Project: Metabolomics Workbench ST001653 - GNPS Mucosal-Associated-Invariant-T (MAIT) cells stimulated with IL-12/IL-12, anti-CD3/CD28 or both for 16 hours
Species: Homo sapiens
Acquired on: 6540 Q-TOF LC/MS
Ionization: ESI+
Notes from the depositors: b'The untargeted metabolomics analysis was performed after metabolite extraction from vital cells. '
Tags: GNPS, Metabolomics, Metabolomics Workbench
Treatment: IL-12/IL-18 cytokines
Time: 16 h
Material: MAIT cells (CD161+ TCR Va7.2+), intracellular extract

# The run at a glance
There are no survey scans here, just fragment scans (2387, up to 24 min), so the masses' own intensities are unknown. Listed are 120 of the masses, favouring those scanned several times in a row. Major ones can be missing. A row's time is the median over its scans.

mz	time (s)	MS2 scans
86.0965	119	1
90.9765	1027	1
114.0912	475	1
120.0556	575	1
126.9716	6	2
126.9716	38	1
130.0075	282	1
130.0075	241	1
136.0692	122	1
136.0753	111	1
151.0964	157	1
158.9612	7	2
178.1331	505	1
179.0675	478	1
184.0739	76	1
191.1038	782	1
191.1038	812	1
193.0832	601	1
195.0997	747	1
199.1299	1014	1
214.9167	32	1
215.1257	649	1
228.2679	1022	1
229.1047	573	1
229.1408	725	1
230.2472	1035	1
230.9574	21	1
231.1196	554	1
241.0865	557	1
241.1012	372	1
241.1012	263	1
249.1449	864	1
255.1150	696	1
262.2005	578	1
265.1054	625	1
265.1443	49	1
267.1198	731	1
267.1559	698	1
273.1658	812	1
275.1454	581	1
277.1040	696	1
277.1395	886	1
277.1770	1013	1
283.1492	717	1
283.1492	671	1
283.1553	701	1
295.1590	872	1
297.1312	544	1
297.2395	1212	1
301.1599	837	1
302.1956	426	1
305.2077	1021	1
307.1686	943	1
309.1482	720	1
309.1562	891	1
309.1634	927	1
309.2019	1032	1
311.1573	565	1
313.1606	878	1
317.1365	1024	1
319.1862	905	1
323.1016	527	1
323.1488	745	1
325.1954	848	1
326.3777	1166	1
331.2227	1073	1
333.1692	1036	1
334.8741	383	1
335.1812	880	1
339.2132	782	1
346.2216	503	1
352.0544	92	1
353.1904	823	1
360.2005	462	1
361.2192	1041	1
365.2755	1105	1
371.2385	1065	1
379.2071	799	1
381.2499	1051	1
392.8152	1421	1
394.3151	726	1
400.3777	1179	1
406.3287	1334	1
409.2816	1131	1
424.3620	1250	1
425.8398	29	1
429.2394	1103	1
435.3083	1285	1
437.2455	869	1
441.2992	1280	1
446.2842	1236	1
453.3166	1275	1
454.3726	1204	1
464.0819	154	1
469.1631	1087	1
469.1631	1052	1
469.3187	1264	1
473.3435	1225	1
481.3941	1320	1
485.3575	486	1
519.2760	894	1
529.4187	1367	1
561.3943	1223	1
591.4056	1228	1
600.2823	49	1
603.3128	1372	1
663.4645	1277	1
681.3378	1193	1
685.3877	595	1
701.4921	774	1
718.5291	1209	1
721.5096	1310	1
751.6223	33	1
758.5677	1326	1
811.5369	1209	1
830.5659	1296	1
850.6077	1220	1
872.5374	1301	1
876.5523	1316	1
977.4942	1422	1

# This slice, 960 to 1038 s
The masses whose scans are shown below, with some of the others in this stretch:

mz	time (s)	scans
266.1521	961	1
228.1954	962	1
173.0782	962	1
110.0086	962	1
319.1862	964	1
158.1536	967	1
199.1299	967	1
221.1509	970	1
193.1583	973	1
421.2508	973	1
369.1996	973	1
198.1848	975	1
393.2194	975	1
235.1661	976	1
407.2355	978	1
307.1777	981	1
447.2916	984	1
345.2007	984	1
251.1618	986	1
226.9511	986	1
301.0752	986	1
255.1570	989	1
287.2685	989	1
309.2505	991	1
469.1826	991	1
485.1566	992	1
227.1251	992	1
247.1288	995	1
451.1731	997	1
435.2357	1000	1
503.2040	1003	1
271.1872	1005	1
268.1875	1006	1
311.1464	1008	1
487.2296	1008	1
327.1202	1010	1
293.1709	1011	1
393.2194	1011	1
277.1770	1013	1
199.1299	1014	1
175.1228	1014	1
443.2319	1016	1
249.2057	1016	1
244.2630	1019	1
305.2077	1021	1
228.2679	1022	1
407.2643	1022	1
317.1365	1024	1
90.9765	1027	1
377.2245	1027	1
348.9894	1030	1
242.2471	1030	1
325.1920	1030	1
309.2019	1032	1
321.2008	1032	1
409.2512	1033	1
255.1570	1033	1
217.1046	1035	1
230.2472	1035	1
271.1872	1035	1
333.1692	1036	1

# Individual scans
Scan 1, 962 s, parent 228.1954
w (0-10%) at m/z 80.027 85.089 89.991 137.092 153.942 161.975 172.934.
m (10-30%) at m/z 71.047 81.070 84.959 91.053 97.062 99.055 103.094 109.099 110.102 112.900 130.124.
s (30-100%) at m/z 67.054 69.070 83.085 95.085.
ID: Composition C13H26NO2+; not identified further. (p = 0.98).
Assigned peaks:
  m/z 67.054 C5H7+
  m/z 69.070 C5H9+
  m/z 81.070 C6H9+
  m/z 83.085 C6H11+
  m/z 91.053 C7H7+
  m/z 95.085 C7H11+

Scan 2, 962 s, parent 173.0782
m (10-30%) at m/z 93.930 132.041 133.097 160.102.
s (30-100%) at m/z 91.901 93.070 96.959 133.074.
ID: No annotation.

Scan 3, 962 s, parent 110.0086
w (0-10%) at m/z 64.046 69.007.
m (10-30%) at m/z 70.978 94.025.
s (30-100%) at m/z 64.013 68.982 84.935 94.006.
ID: Ion formula probably CH4NO5+. A better scan would help confirm this. Some main peaks are unassigned, so the spectrum may be mixed.

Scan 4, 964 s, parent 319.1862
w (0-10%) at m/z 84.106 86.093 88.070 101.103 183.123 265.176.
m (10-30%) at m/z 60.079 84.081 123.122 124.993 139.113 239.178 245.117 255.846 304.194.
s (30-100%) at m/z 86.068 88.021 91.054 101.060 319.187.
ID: No confident match or formula.

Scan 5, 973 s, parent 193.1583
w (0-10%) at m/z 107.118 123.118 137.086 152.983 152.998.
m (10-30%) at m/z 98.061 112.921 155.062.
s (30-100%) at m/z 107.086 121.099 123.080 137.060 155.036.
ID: Likely formula C13H20O ([M+H]+, ion C13H21O+). Some main peaks are unassigned, so the spectrum may be mixed.

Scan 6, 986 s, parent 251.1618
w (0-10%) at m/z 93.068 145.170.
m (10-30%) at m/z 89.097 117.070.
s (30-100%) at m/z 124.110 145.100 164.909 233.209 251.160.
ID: Unknown.

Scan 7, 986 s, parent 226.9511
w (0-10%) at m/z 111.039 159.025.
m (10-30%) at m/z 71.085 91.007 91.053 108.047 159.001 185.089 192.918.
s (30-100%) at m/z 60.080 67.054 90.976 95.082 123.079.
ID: No annotation.

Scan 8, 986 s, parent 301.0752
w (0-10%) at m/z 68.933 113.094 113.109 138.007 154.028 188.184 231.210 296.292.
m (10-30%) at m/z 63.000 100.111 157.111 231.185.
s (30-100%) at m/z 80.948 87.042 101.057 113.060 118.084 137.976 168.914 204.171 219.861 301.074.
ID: Unassigned.

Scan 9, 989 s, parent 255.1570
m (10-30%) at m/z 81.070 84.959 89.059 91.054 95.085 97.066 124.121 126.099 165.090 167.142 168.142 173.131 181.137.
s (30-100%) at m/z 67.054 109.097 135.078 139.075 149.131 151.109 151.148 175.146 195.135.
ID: Ion formula probably C12H24NaO4+. (p = 0.57).
Assigned peaks:
  m/z 67.054 C5H7+
  m/z 81.070 C6H9+
  m/z 89.059 C4H9O2+
  m/z 91.054 C7H7+
  m/z 95.085 C7H11+
  m/z 135.078 C7H12NaO+
  m/z 139.075 C8H11O2+
  m/z 151.109 C8H16NaO+
  m/z 151.148 C11H19+
  m/z 195.135 C10H20NaO2+

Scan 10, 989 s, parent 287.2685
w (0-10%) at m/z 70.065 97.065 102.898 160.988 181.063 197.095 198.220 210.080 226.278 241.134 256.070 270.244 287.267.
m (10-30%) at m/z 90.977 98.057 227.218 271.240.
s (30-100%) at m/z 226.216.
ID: Likely formula C16H34N2O2 ([M+H]+, ion C16H35N2O2+). A better scan would help confirm this. (p = 0.71).
Assigned peaks:
  m/z 97.065 C6H9O+
  m/z 226.216 C14H28NO+
  m/z 287.267 C16H35N2O2+ precursor

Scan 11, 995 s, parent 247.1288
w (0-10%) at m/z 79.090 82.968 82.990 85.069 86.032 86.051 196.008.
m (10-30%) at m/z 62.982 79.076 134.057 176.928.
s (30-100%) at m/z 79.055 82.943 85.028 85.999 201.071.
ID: No confident match or formula.

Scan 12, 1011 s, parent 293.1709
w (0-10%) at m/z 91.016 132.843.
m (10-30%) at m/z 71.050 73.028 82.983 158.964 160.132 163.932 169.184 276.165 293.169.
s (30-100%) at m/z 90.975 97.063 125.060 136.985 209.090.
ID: No annotation.

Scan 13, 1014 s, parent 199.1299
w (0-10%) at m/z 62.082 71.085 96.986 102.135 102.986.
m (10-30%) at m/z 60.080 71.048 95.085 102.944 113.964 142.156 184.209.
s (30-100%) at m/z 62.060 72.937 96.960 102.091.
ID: Unassigned.

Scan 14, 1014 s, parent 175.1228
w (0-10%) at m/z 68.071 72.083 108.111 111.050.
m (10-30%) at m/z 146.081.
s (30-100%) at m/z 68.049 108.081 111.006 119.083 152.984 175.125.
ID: No confident match or formula.

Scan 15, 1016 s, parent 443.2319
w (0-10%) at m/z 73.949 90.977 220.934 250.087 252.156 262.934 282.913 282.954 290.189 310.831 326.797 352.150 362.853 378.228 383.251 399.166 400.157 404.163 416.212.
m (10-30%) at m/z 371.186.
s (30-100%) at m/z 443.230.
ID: Ion formula probably C28H31N2O3+.

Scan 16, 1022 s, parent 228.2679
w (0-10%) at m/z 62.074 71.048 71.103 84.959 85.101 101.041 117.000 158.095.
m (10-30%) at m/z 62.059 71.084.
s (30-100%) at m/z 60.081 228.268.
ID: Composition C15H34N+; not identified further.

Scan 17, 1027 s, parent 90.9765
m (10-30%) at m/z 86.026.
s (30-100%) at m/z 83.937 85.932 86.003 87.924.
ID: Reads as salt cluster ion. (p = 0.65)

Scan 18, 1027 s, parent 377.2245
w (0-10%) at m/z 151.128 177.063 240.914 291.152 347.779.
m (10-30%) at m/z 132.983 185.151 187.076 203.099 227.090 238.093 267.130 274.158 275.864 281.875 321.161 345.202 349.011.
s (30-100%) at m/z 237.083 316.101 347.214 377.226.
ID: Neutral losses: CH2O to 347.214, C4H8 to 321.161.

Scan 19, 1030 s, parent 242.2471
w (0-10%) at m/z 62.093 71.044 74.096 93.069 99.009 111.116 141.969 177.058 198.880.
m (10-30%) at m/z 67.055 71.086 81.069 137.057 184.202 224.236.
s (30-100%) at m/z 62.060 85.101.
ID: Composition C15H32NO+; not identified further. (p = 0.98).
Assigned peaks:
  m/z 62.060 C2H8NO+
  m/z 67.055 C5H7+
  m/z 71.086 C5H11+
  m/z 81.069 C6H9+
  m/z 85.101 C6H13+
  m/z 93.069 C7H9+
  m/z 111.116 C8H15+
  m/z 224.236 C15H30N+
Ranked candidates for C15H31NO [M+H]+:
  2-(tridec-1-enylamino)ethanol, CCCCCCCCCCCC=CNCCO, p=0.13
  none of these, p=0.87

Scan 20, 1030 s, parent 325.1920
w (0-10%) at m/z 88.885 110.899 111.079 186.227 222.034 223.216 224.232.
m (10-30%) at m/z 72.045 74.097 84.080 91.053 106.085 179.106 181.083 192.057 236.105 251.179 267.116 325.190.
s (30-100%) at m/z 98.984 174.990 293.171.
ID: No annotation.

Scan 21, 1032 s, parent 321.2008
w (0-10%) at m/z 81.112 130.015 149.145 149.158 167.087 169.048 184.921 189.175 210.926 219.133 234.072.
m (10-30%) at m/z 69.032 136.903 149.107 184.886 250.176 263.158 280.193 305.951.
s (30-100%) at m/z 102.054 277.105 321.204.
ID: Unassigned.

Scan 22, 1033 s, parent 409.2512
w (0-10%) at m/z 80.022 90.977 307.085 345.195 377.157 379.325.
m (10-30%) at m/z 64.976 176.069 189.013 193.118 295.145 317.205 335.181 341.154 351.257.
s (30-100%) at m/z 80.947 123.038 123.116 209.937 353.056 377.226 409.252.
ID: Neutral losses: CH4O to 377.226.

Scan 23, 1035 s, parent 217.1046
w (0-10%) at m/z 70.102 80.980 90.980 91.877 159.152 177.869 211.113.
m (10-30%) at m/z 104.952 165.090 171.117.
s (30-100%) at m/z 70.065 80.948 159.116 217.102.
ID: Unassigned.

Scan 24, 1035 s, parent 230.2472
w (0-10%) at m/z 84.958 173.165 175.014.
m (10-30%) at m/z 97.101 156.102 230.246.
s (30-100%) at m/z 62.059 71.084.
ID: Likely formula C14H31NO ([M+H]+, ion C14H32NO+). (p = 0.95).
Assigned peaks:
  m/z 62.059 C2H8NO+
  m/z 71.084 C5H11+
  m/z 97.101 C7H13+
  m/z 230.246 C14H32NO+ precursor

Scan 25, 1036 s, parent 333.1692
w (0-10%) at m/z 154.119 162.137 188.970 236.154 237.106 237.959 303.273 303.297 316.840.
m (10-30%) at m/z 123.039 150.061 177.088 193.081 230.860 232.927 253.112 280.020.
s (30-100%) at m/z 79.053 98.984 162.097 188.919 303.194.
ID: Ion formula probably C17H26NaO5+. A better scan would help confirm this. Some main peaks are unassigned, so the spectrum may be mixed.

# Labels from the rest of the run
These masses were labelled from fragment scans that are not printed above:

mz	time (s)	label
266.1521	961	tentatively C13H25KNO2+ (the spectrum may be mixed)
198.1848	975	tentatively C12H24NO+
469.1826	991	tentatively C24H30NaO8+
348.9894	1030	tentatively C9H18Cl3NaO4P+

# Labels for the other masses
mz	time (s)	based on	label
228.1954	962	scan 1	C13H26NO2+
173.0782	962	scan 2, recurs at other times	not assigned (perhaps background, or a peak's tail)
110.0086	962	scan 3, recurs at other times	tentatively CH4NO5+ (the spectrum may be mixed) (perhaps background, or a peak's tail)
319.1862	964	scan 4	not assigned
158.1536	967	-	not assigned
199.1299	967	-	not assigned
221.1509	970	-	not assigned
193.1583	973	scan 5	probably C13H20O [M+H]+ (the spectrum may be mixed)
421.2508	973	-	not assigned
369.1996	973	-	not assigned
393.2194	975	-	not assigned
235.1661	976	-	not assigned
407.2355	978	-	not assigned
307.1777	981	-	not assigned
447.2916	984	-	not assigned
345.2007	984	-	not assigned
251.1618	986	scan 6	not assigned
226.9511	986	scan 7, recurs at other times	not assigned (perhaps background, or a peak's tail)
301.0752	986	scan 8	not assigned
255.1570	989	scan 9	tentatively C12H24NaO4+
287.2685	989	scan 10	probably C16H34N2O2 [M+H]+
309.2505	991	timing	probably [M+Na]+ of the molecule that gives 287.2685 (C16H34N2O2)
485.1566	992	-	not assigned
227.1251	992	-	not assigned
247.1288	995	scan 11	not assigned
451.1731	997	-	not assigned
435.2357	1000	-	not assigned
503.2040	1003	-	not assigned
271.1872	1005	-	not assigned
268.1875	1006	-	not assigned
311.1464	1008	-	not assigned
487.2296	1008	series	likely a PEG-type polymer or detergent, in a series with steps of C2H4O
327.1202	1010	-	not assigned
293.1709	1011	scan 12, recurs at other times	not assigned (perhaps background, or a peak's tail)
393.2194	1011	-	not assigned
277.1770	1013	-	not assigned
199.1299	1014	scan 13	not assigned
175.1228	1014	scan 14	not assigned
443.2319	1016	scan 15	tentatively C28H31N2O3+
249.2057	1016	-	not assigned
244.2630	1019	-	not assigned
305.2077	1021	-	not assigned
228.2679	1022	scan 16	probably C15H34N+
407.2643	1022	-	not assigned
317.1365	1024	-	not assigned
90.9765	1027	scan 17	probably a salt cluster ion
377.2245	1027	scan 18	not assigned
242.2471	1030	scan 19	C15H32NO+
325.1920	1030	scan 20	not assigned
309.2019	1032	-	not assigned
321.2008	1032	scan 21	not assigned
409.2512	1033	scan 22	not assigned
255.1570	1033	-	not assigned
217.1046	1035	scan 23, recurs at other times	not assigned (perhaps background, or a peak's tail)
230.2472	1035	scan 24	probably C14H31NO [M+H]+
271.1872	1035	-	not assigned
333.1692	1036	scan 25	tentatively C17H26NaO5+ (the spectrum may be mixed)

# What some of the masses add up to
- At 989 s, 2 masses probably come from one molecule, C16H34N2O2: 287.2685 [M+H]+ and 309.2505 [M+Na]+.